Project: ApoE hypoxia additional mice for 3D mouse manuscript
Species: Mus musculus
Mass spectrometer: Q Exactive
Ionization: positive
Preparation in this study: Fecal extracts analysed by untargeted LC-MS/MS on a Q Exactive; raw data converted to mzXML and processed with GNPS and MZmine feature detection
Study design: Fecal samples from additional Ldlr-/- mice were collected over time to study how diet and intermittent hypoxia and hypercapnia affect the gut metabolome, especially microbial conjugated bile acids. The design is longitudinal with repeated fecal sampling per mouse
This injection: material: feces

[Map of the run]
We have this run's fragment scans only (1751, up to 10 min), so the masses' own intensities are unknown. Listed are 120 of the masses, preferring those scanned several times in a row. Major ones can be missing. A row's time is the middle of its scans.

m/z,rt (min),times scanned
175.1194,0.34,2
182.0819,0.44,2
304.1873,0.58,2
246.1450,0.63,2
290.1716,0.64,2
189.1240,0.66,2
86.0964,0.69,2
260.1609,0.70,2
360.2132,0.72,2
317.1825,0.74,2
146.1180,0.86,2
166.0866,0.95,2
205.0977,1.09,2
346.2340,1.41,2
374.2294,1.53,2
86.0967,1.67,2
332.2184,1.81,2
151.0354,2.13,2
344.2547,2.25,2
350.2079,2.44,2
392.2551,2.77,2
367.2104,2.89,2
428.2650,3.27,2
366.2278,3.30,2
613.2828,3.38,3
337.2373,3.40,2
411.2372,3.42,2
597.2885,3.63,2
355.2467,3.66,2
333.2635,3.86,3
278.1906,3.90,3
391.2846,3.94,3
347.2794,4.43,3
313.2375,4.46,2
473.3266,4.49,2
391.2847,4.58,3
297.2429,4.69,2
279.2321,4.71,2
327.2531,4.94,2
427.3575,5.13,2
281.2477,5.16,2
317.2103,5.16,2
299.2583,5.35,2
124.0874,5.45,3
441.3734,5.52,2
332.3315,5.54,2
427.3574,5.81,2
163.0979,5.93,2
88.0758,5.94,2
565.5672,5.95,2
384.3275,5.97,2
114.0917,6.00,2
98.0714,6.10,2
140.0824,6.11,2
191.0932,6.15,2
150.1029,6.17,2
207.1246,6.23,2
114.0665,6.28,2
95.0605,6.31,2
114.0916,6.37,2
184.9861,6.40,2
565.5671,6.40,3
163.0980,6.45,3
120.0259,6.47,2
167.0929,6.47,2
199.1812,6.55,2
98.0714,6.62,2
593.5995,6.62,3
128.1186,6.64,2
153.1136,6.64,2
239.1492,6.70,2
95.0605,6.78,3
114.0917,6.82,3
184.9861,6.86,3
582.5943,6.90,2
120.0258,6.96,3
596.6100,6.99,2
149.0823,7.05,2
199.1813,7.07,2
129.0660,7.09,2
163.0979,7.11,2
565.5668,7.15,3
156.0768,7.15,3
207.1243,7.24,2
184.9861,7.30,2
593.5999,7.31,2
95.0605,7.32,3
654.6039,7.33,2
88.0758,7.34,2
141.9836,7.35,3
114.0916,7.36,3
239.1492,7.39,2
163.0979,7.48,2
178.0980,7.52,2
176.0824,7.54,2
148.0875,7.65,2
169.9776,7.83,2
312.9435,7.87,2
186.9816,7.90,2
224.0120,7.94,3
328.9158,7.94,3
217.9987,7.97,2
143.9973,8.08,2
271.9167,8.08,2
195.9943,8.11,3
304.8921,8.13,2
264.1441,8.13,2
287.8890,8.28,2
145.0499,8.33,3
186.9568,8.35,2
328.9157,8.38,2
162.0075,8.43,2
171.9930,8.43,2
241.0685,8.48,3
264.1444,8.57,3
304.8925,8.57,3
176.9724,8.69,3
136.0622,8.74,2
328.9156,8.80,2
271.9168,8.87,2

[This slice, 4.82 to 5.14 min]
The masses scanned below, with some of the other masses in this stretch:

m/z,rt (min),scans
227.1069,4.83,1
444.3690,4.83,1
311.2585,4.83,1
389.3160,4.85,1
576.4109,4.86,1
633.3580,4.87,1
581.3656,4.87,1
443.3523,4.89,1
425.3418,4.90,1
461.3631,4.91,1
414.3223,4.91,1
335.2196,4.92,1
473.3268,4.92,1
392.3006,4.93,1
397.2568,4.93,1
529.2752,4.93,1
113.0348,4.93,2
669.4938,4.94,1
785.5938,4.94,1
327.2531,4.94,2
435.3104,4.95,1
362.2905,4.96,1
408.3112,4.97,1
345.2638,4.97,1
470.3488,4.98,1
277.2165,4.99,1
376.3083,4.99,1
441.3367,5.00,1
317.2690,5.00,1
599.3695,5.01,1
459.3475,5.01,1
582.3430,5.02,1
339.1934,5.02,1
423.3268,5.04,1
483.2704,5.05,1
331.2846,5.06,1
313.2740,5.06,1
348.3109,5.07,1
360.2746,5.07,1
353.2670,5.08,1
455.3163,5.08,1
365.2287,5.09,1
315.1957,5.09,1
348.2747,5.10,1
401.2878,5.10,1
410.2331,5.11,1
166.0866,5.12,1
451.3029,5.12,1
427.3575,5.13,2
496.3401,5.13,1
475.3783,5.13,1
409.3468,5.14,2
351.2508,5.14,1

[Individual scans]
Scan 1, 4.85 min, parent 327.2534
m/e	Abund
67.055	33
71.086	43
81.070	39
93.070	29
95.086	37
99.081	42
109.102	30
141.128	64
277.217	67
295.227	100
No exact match. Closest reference: FA 18:1;O methyl ester ([M+H-H2O]+ 295.2632), shifted by +31.9898 (+O2). That gives C19H35O4+. Treat the relationship as a lead only.
Fragment ions: 67.055 C5H7+ | 71.086 C5H11+ | 81.070 C6H9+ | 93.070 C7H9+ | 95.086 C7H11+ | 109.102 C8H13+ | 277.217 C18H29O2+ | 295.227 C18H31O3+

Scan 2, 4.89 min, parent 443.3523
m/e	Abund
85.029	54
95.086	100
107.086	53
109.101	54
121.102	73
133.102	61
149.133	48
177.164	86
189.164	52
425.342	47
Level 3: related to the [M+H]+ ion of 22-Hydoxy-2-hopen-1-one, CC(C)(O)C1CCC2(C)C1CCC1(C)C2CCC2C3(C)C(=O)C=CC(C)(C)C3CCC21C, with +O -CH2 (+1.9793 Da). That gives C29H46O3 ([M+H]+). The formula is firmer than the structure.
Fragment ions: 95.086 C7H11+ | 107.086 C8H11+ | 109.101 C8H13+ | 121.102 C9H13+ | 133.102 C10H13+ | 149.133 C11H17+ | 177.164 C13H21+ | 189.164 C14H21+ | 425.342 C29H45O2+

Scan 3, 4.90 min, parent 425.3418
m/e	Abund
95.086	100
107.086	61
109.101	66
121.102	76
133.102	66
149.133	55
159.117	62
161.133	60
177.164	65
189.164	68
Comes out with scan 2, and together they fit one molecule, C29H46O3, as [M+H]+ there and [M+H-H2O]+ here. That would make the ion C29H45O2+.
Fragment ions: 95.086 C7H11+ | 107.086 C8H11+ | 109.101 C8H13+ | 121.102 C9H13+ | 133.102 C10H13+ | 149.133 C11H17+ | 159.117 C12H15+ | 161.133 C12H17+ | 177.164 C13H21+ | 189.164 C14H21+

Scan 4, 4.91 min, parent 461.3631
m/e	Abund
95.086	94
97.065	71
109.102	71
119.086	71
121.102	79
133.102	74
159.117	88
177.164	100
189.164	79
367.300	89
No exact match. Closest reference: Panaxatriol, CC1(C)CCCC(C)(C2CCC3(C)C2C(O)CC2C4(C)CCC(O)C(C)(C)C4C(O)CC23C)O1 ([M+H-H2O]+ 459.3833), shifted by +1.9793 (+O -CH2). Ion formula C29H49O4+. The link is tentative.
Fragment ions: 95.086 C7H11+ | 97.065 C6H9O+ | 109.102 C8H13+ | 119.086 C9H11+ | 121.102 C9H13+ | 133.102 C10H13+ | 159.117 C12H15+ | 177.164 C13H21+ | 189.164 C14H21+

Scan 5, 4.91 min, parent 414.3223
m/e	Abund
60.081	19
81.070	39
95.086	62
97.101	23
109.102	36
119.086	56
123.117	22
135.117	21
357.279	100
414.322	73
Ion formula C23H44NO5+; adduct and structure open. Estimated probability 0.91.
Fragment ions: 60.081 C3H10N+ | 81.070 C6H9+ | 95.086 C7H11+ | 97.101 C7H13+ | 109.102 C8H13+ | 119.086 C9H11+ | 123.117 C9H15+ | 135.117 C10H15+ | 414.322 C23H44NO5+ (precursor)

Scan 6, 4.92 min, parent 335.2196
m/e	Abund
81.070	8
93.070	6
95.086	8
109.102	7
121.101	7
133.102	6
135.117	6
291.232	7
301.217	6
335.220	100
C18H32NaO4+; most likely C18H32O4 as [M+Na]+. No structure assigned. This scan alone may not settle the call. Estimated probability 0.87.
Fragment ions: 81.070 C6H9+ | 93.070 C7H9+ | 95.086 C7H11+ | 109.102 C8H13+ | 121.101 C9H13+ | 133.102 C10H13+ | 135.117 C10H15+ | 335.220 C18H32NaO4+ (precursor)

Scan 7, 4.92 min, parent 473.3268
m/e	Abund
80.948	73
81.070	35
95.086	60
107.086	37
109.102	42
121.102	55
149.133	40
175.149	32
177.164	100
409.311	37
C29H45O5+; most likely C29H44O5 as [M+H]+. No structure assigned. Estimated probability 0.97. Likely class: Prenol lipids.
Fragment ions: 81.070 C6H9+ | 95.086 C7H11+ | 107.086 C8H11+ | 109.102 C8H13+ | 121.102 C9H13+ | 149.133 C11H17+ | 175.149 C13H19+ | 177.164 C13H21+ | 409.311 C28H41O2+

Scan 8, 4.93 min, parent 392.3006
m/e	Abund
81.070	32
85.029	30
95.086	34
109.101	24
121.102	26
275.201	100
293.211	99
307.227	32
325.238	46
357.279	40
C20H42NO6+; most likely C20H38O6 as [M+NH4]+. No structure assigned. Estimated probability 0.98.
Fragment ions: 81.070 C6H9+ | 85.029 C4H5O2+ | 95.086 C7H11+ | 109.101 C8H13+ | 121.102 C9H13+ | 275.201 C18H27O2+ | 293.211 C18H29O3+ | 307.227 C19H31O3+ | 325.238 C19H33O4+
Possible structures for C20H38O6 [M+NH4]+ (probability): 20% Dimethyl (+/-)-phloionate, COC(=O)CCCCCCCC(O)C(O)CCCCCCCC(=O)OC | 80% something else

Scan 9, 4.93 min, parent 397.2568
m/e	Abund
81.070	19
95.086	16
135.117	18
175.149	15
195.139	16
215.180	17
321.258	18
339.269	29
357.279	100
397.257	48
Appears at about the same time as scan 8, and together they fit one molecule, C20H38O6, as [M+NH4]+ there and [M+Na]+ here. So this ion is probably C20H38NaO6+.
Fragment ions: 81.070 C6H9+ | 95.086 C7H11+ | 135.117 C10H15+ | 175.149 C13H19+ | 195.139 C12H19O2+ | 215.180 C16H23+ | 397.257 C20H38NaO6+ (precursor)

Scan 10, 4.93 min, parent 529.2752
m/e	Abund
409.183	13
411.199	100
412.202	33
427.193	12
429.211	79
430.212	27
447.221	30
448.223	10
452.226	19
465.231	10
Formula: undetermined. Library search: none.

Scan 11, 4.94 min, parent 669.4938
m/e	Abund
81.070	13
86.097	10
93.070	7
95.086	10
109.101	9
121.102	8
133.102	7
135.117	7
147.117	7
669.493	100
Fragments with one fitting formula: 147.117 C11H15+, 135.117 C10H15+, 133.102 C10H13+, 121.102 C9H13+, 109.101 C8H13+, 95.086 C7H11+, 93.070 C7H9+, 86.097 C5H12N+, 81.070 C6H9+. Formula: undetermined. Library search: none.

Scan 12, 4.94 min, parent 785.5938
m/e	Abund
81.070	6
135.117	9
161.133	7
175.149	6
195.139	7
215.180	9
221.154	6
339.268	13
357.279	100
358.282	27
Ion formula C48H81O8+; adduct and structure open. Estimated probability 1.00. Likely class: Steroids and steroid derivatives.
Fragment ions: 81.070 C6H9+ | 135.117 C10H15+ | 161.133 C12H17+ | 175.149 C13H19+ | 195.139 C12H19O2+ | 215.180 C16H23+ | 221.154 C14H21O2+ | 339.268 C24H35O+ | 357.279 C24H37O2+

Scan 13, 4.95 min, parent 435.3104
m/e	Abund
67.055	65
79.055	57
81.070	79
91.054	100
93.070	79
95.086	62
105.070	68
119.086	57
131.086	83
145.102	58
Best ion formula, uncertain: C26H43O5+. Estimated probability 0.79.
Fragment ions: 67.055 C5H7+ | 79.055 C6H7+ | 81.070 C6H9+ | 91.054 C7H7+ | 93.070 C7H9+ | 95.086 C7H11+ | 105.070 C8H9+ | 119.086 C9H11+ | 131.086 C10H11+ | 145.102 C11H13+

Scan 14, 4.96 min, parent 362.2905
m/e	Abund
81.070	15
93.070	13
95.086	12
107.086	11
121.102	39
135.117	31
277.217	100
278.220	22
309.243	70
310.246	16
A weak lead: FA 18:1;O3 methyl ester, C19H36O5, [M+NH4]+. Estimated probability 0.68.
Fragment ions: 81.070 C6H9+ | 93.070 C7H9+ | 95.086 C7H11+ | 107.086 C8H11+ | 121.102 C9H13+ | 135.117 C10H15+ | 277.217 C18H29O2+ | 309.243 C19H33O3+

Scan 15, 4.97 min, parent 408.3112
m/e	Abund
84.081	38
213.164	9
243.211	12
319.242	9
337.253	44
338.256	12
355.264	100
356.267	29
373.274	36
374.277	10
Ion formula C24H42NO4+; adduct and structure open. Estimated probability 1.00. Likely class: Steroids and steroid derivatives.
Fragment ions: 213.164 C16H21+ | 243.211 C18H27+ | 319.242 C24H31+ | 337.253 C24H33O+ | 355.264 C24H35O2+ | 373.274 C24H37O3+

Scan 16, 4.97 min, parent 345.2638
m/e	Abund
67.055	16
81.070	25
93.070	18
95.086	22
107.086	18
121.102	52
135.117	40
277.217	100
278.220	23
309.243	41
Appears at about the same time as scan 14, and the two masses fit one molecule, C19H36O5, as [M+NH4]+ there and [M+H]+ here. A weak lead: FA 18:1;O3 methyl ester, C19H36O5, [M+H]+. Estimated probability 0.51.
Fragment ions: 67.055 C5H7+ | 81.070 C6H9+ | 93.070 C7H9+ | 95.086 C7H11+ | 107.086 C8H11+ | 121.102 C9H13+ | 135.117 C10H15+ | 277.217 C18H29O2+ | 309.243 C19H33O3+

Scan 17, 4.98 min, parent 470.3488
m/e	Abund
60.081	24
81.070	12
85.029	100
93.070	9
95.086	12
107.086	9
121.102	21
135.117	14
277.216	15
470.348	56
acylcarnitine; CAR 19:2;O2; C26H47NO6; [M+H]+. Only the carbons, unsaturation and extra oxygens of the chain are known.
Fragment ions: 60.081 C3H10N+ | 81.070 C6H9+ | 85.029 C4H5O2+ | 93.070 C7H9+ | 95.086 C7H11+ | 107.086 C8H11+ | 121.102 C9H13+ | 135.117 C10H15+ | 277.216 C18H29O2+ | 470.348 C26H48NO6+ (precursor)

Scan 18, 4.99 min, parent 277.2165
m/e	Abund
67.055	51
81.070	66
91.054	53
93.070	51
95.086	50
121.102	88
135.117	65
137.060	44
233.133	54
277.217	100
The ion is best explained as C18H29O2+.
Fragment ions: 67.055 C5H7+ | 81.070 C6H9+ | 91.054 C7H7+ | 93.070 C7H9+ | 95.086 C7H11+ | 121.102 C9H13+ | 135.117 C10H15+ | 137.060 C8H9O2+ | 277.217 C18H29O2+ (precursor)

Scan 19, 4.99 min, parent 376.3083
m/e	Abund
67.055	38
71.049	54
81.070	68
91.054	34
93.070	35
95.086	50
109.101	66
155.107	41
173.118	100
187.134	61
Fragments with one fitting formula: 173.118 C9H17O3+, 155.107 C9H15O2+, 109.101 C8H13+, 95.086 C7H11+, 93.070 C7H9+, 91.054 C7H7+, 81.070 C6H9+, 71.049 C4H7O+, 67.055 C5H7+. Possible markers: 91.054 (benzyl or tropylium). Formula: undetermined. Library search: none.

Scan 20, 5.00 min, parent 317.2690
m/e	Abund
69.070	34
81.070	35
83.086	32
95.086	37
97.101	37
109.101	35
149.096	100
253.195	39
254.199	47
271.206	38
Fragments with one fitting formula: 109.101 C8H13+, 97.101 C7H13+, 95.086 C7H11+, 83.086 C6H11+, 81.070 C6H9+, 69.070 C5H9+. Formula: undetermined. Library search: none.

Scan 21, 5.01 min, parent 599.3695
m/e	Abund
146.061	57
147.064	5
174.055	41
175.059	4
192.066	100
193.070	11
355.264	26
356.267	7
C34H51N2O7+; most likely C34H47NO7 as [M+NH4]+. No structure assigned. Estimated probability 0.98. Likely class: Steroids and steroid derivatives.
Fragment ions: 146.061 C9H8NO+ | 174.055 C10H8NO2+ | 192.066 C10H10NO3+ | 355.264 C24H35O2+
Possible structures for C34H47NO7 [M+NH4]+ (probability): 15% CC(CCC(=O)O)C1CCC2C3C(O)CC4CC(OC(=O)CC5C(=O)Nc6ccccc65)CCC4(C)C3CC(O)C12C (in silico) | 85% something else

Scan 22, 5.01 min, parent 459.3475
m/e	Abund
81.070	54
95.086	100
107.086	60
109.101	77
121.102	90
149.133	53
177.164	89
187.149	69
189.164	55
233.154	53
C29H47O4+; most likely C29H46O4 as [M+H]+. No structure assigned. Estimated probability 0.94. Likely class: Prenol lipids.
Fragment ions: 81.070 C6H9+ | 95.086 C7H11+ | 107.086 C8H11+ | 109.101 C8H13+ | 121.102 C9H13+ | 149.133 C11H17+ | 177.164 C13H21+ | 187.149 C14H19+ | 189.164 C14H21+ | 233.154 C15H21O2+

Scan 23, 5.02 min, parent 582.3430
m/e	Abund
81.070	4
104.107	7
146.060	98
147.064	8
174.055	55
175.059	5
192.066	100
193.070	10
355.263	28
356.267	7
Comes out with scan 21, and the two masses fit one molecule, C34H47NO7, as [M+NH4]+ there and [M+H]+ here. That would make the ion C34H48NO7+.
Fragment ions: 104.107 C5H14NO+ | 146.060 C9H8NO+ | 174.055 C10H8NO2+ | 192.066 C10H10NO3+ | 355.263 C24H35O2+
Possible structures for C34H47NO7 [M+H]+ (probability): 17% CC(CCC(=O)O)C1CCC2C3C(O)CC4CC(OC(=O)CC5C(=O)Nc6ccccc65)CCC4(C)C3CC(O)C12C (in silico) | 83% something else

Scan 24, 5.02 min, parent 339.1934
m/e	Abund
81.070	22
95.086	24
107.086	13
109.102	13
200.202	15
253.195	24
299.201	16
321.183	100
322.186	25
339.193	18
C20H28NaO3+; most likely C20H28O3 as [M+Na]+. No structure assigned. Estimated probability 0.95.
Fragment ions: 81.070 C6H9+ | 95.086 C7H11+ | 107.086 C8H11+ | 109.102 C8H13+ | 253.195 C19H25+ | 299.201 C20H27O2+ | 321.183 C20H26NaO2+ | 339.193 C20H28NaO3+ (precursor)

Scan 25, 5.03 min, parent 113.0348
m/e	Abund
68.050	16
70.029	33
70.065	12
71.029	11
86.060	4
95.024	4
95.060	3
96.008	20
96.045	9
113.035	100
Tentatively Uracil, O=c1cc[nH]c(=O)[nH]1 (C4H4N2O2, [M+H]+). Estimated probability 0.54.
Fragment ions: 70.029 C3H4NO+ | 95.024 C4H3N2O+ | 96.008 C4H2NO2+ | 113.035 C4H5N2O2+ (precursor)
Possible structures for C4H4N2O2 [M+H]+ (probability): 54% Uracil, O=c1cc[nH]c(=O)[nH]1 | 46% something else

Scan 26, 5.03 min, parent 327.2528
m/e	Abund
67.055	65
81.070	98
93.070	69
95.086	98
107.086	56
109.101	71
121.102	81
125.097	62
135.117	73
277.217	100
Comes out with scan 14, and together they fit one molecule, C19H36O5, as [M+NH4]+ there and [M+H-H2O]+ here. That would make the ion C19H35O4+.
Fragment ions: 67.055 C5H7+ | 81.070 C6H9+ | 93.070 C7H9+ | 95.086 C7H11+ | 107.086 C8H11+ | 109.101 C8H13+ | 121.102 C9H13+ | 125.097 C8H13O+ | 135.117 C10H15+ | 277.217 C18H29O2+

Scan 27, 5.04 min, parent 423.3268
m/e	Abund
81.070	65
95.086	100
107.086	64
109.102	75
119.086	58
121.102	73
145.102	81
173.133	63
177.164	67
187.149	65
Comes out with scan 22, and together they fit one molecule, C29H46O4, as [M+H]+ there and [M+H-2H2O]+ here. That would make the ion C29H43O2+.
Fragment ions: 81.070 C6H9+ | 95.086 C7H11+ | 107.086 C8H11+ | 109.102 C8H13+ | 119.086 C9H11+ | 121.102 C9H13+ | 145.102 C11H13+ | 173.133 C13H17+ | 177.164 C13H21+ | 187.149 C14H19+

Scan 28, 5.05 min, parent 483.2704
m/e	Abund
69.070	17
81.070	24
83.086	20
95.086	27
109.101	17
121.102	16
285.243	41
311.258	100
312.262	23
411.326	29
C22H44O9P+; most likely C22H43O9P as [M+H]+. No structure assigned. Estimated probability 0.98. Likely class: Glycerophospholipids.
Fragment ions: 69.070 C5H9+ | 81.070 C6H9+ | 83.086 C6H11+ | 95.086 C7H11+ | 109.101 C8H13+ | 121.102 C9H13+ | 285.243 C17H33O3+ | 311.258 C19H35O3+

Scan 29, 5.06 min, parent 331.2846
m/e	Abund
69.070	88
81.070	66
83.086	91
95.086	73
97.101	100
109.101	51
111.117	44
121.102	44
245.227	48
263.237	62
C19H39O4+; most likely C19H38O4 as [M+H]+. No structure assigned. Estimated probability 1.00.
Fragment ions: 69.070 C5H9+ | 81.070 C6H9+ | 83.086 C6H11+ | 95.086 C7H11+ | 97.101 C7H13+ | 109.101 C8H13+ | 111.117 C8H15+ | 121.102 C9H13+ | 245.227 C18H29+ | 263.237 C18H31O+
Possible structures for C19H38O4 [M+H]+ (probability): 18% methyl 9,18-dihydroxyoctadecanoate, COC(=O)CCCCCCCC(O)CCCCCCCCCO | 16% methyl 10,18-dihydroxyoctadecanoate, COC(=O)CCCCCCCCC(O)CCCCCCCCO | 4% methyl 9,10-dihydroxyoctadecanoate, CCCCCCCCC(O)C(O)CCCCCCCC(=O)OC | 62% something else

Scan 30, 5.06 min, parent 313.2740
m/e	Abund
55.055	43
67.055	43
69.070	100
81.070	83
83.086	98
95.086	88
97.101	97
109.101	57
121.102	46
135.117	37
Appears at about the same time as scan 29, and the two masses fit one molecule, C19H38O4, as [M+H]+ there and [M+H-H2O]+ here. The ion is then C19H37O3+.
Fragment ions: 55.055 C4H7+ | 67.055 C5H7+ | 69.070 C5H9+ | 81.070 C6H9+ | 83.086 C6H11+ | 95.086 C7H11+ | 97.101 C7H13+ | 109.101 C8H13+ | 121.102 C9H13+ | 135.117 C10H15+

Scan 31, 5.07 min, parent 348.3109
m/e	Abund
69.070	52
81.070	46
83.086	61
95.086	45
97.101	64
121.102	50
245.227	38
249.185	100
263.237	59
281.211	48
Appears at about the same time as scan 29, and the two masses fit one molecule, C19H38O4, as [M+H]+ there and [M+NH4]+ here. That would make the ion C19H42NO4+.
Fragment ions: 69.070 C5H9+ | 81.070 C6H9+ | 83.086 C6H11+ | 95.086 C7H11+ | 97.101 C7H13+ | 121.102 C9H13+ | 245.227 C18H29+ | 263.237 C18H31O+
Possible structures for C19H38O4 [M+NH4]+ (probability): 23% 9-hydroxy-10-methoxyoctadecanoic acid, CCCCCCCCC(OC)C(O)CCCCCCCC(=O)O | 8% methyl 9,18-dihydroxyoctadecanoate, COC(=O)CCCCCCCC(O)CCCCCCCCCO | 7% 10-hydroxy-9-methoxyoctadecanoic acid, CCCCCCCCC(O)C(CCCCCCCC(=O)O)OC | 4% methyl 10,18-dihydroxyoctadecanoate, COC(=O)CCCCCCCCC(O)CCCCCCCCO | 58% something else

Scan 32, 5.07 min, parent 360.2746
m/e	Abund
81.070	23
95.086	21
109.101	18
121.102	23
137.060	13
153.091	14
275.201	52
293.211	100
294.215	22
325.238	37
Ion formula C19H38NO5+; adduct and structure open. Estimated probability 1.00.
Fragment ions: 81.070 C6H9+ | 95.086 C7H11+ | 109.101 C8H13+ | 121.102 C9H13+ | 137.060 C8H9O2+ | 153.091 C9H13O2+ | 275.201 C18H27O2+ | 293.211 C18H29O3+ | 325.238 C19H33O4+

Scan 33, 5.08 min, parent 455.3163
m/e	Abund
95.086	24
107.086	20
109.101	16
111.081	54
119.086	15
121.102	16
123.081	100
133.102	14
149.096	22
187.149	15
C29H43O4+; most likely C29H42O4 as [M+H]+. No structure assigned. Estimated probability 0.74.
Fragment ions: 95.086 C7H11+ | 107.086 C8H11+ | 109.101 C8H13+ | 111.081 C7H11O+ | 119.086 C9H11+ | 121.102 C9H13+ | 123.081 C8H11O+ | 133.102 C10H13+ | 149.096 C10H13O+ | 187.149 C14H19+

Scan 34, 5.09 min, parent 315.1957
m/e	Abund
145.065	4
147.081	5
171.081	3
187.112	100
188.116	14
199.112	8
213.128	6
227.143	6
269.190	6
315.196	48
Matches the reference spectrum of 1,4a-dimethyl-9-oxo-7-propan-2-yl-3,4,10,10a-tetrahydro-2H-phenanthrene-1-carboxylic acid. Formula C20H26O3, ion [M+H]+, structure CC(C)c1ccc2c(c1)C(=O)CC1C(C)(C(=O)O)CCCC21C.
Fragment ions: 145.065 C10H9O+ | 147.081 C10H11O+ | 171.081 C12H11O+ | 187.112 C13H15O+ | 199.112 C14H15O+ | 213.128 C15H17O+ | 227.143 C16H19O+ | 269.190 C19H25O+ | 315.196 C20H27O3+ (precursor)

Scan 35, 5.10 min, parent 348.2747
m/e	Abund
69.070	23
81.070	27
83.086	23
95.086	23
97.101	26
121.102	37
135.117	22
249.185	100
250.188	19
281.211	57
C18H38NO5+; most likely C18H34O5 as [M+NH4]+. No structure assigned. Estimated probability 0.93. Likely class: Fatty Acyls.
Fragment ions: 69.070 C5H9+ | 81.070 C6H9+ | 83.086 C6H11+ | 95.086 C7H11+ | 97.101 C7H13+ | 121.102 C9H13+ | 135.117 C10H15+ | 249.185 C16H25O2+ | 281.211 C17H29O3+
Possible structures for C18H34O5 [M+NH4]+ (probability): 11% COC(=O)CCCCCCCC(O)CCCCCCC(=O)OC (in silico) | 3% COC(=O)CCCCCCCCC(O)CCCCCC(=O)OC (in silico) | 86% something else

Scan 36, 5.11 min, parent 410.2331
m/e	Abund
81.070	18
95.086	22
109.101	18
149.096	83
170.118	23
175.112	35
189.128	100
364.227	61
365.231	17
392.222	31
Ion formula C25H32NO4+; adduct and structure open. Estimated probability 0.98.
Fragment ions: 81.070 C6H9+ | 95.086 C7H11+ | 109.101 C8H13+ | 149.096 C10H13O+ | 170.118 C9H16NO2+ | 175.112 C12H15O+ | 189.128 C13H17O+ | 364.227 C24H30NO2+ | 392.222 C25H30NO3+

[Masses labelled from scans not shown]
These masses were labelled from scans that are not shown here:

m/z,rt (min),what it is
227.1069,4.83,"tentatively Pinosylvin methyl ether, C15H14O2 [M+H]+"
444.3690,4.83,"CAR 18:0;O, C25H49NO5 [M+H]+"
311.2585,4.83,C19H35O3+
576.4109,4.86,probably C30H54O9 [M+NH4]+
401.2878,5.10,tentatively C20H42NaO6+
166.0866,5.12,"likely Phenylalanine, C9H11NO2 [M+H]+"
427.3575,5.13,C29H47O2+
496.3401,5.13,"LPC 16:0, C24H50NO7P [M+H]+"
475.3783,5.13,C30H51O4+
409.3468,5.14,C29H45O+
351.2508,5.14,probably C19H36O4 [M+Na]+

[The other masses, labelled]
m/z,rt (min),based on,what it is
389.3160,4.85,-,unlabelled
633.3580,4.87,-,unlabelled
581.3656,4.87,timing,probably [M+Na]+ of the molecule that gives 576.4109 (C30H54O9)
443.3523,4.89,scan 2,probably C29H46O3 [M+H]+
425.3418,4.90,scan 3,probably C29H44O2 [M+H]+
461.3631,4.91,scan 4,C29H49O4+
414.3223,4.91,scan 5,C23H44NO5+
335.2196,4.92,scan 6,probably C18H32O4 [M+Na]+
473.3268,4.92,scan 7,probably C29H44O5 [M+H]+
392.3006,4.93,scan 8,probably C20H38O6 [M+NH4]+
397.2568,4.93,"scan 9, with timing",probably [M+Na]+ of the molecule that gives 392.3006 (C20H38O6)
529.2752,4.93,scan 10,unlabelled
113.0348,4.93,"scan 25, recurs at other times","tentatively Uracil, C4H4N2O2 [M+H]+ (perhaps background, or a peak's tail)"
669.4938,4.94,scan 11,unlabelled
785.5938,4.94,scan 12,C48H81O8+
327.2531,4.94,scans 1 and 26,C19H35O4+
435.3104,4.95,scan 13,tentatively C26H43O5+
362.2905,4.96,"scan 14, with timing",probably [M+NH4]+ of the molecule that gives 345.2638 (tentatively FA 18:1;O3 methyl ester)
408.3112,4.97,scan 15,C24H42NO4+
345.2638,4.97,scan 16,"tentatively FA 18:1;O3 methyl ester, C19H36O5 [M+H]+"
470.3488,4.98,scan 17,"CAR 19:2;O2, C26H47NO6 [M+H]+"
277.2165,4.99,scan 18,C18H29O2+
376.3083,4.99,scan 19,unlabelled
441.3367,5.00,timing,probably [M+H-H2O]+ of the molecule that gives 459.3475 (C29H46O4)
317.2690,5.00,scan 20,unlabelled
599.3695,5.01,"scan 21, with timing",probably [M+NH4]+ of the molecule that gives 582.3430 (C34H47NO7)
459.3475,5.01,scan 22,probably C29H46O4 [M+H]+
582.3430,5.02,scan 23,probably C34H47NO7 [M+H]+
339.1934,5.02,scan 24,probably C20H28O3 [M+Na]+
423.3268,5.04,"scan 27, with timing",probably [M+H-2H2O]+ of the molecule that gives 459.3475 (C29H46O4)
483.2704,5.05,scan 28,probably C22H43O9P [M+H]+
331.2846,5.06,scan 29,probably C19H38O4 [M+H]+
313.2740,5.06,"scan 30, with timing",probably [M+H-H2O]+ of the molecule that gives 331.2846 (C19H38O4)
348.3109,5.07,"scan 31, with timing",probably [M+NH4]+ of the molecule that gives 331.2846 (C19H38O4)
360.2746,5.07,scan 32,C19H38NO5+
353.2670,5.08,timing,probably [M+Na]+ of the molecule that gives 331.2846 (C19H38O4)
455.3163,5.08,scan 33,probably C29H42O4 [M+H]+
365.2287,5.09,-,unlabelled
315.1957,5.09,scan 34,"putatively 1,4a-dimethyl-9-oxo-7-propan-2-yl-3,4,10,10a-tetrahydro-2H-phenanthrene-1-carboxylic acid, C20H26O3 [M+H]+"
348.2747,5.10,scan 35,probably C18H34O5 [M+NH4]+
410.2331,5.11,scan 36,C25H32NO4+
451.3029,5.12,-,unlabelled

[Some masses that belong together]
- At 4.86 min, 2 masses probably come from one molecule, C30H54O9: 576.4109 [M+NH4]+ and 581.3656 [M+Na]+.
- At 4.93 min, 2 masses probably come from one molecule, C20H38O6: 392.3006 [M+NH4]+ and 397.2568 [M+Na]+.
- At 4.97 min, 2 masses probably come from one molecule, tentatively FA 18:1;O3 methyl ester (C19H36O5): 345.2638 [M+H]+ and 362.2905 [M+NH4]+.
- At 5.01 min, 3 masses probably come from one molecule, C29H46O4: 459.3475 [M+H]+, 441.3367 [M+H-H2O]+ and 423.3268 [M+H-2H2O]+.
- At 5.02 min, 2 masses probably come from one molecule, C34H47NO7: 582.3430 [M+H]+ and 599.3695 [M+NH4]+.
- At 5.06 min, 4 masses probably come from one molecule, C19H38O4: 331.2846 [M+H]+, 353.2670 [M+Na]+, 348.3109 [M+NH4]+ and 313.2740 [M+H-H2O]+.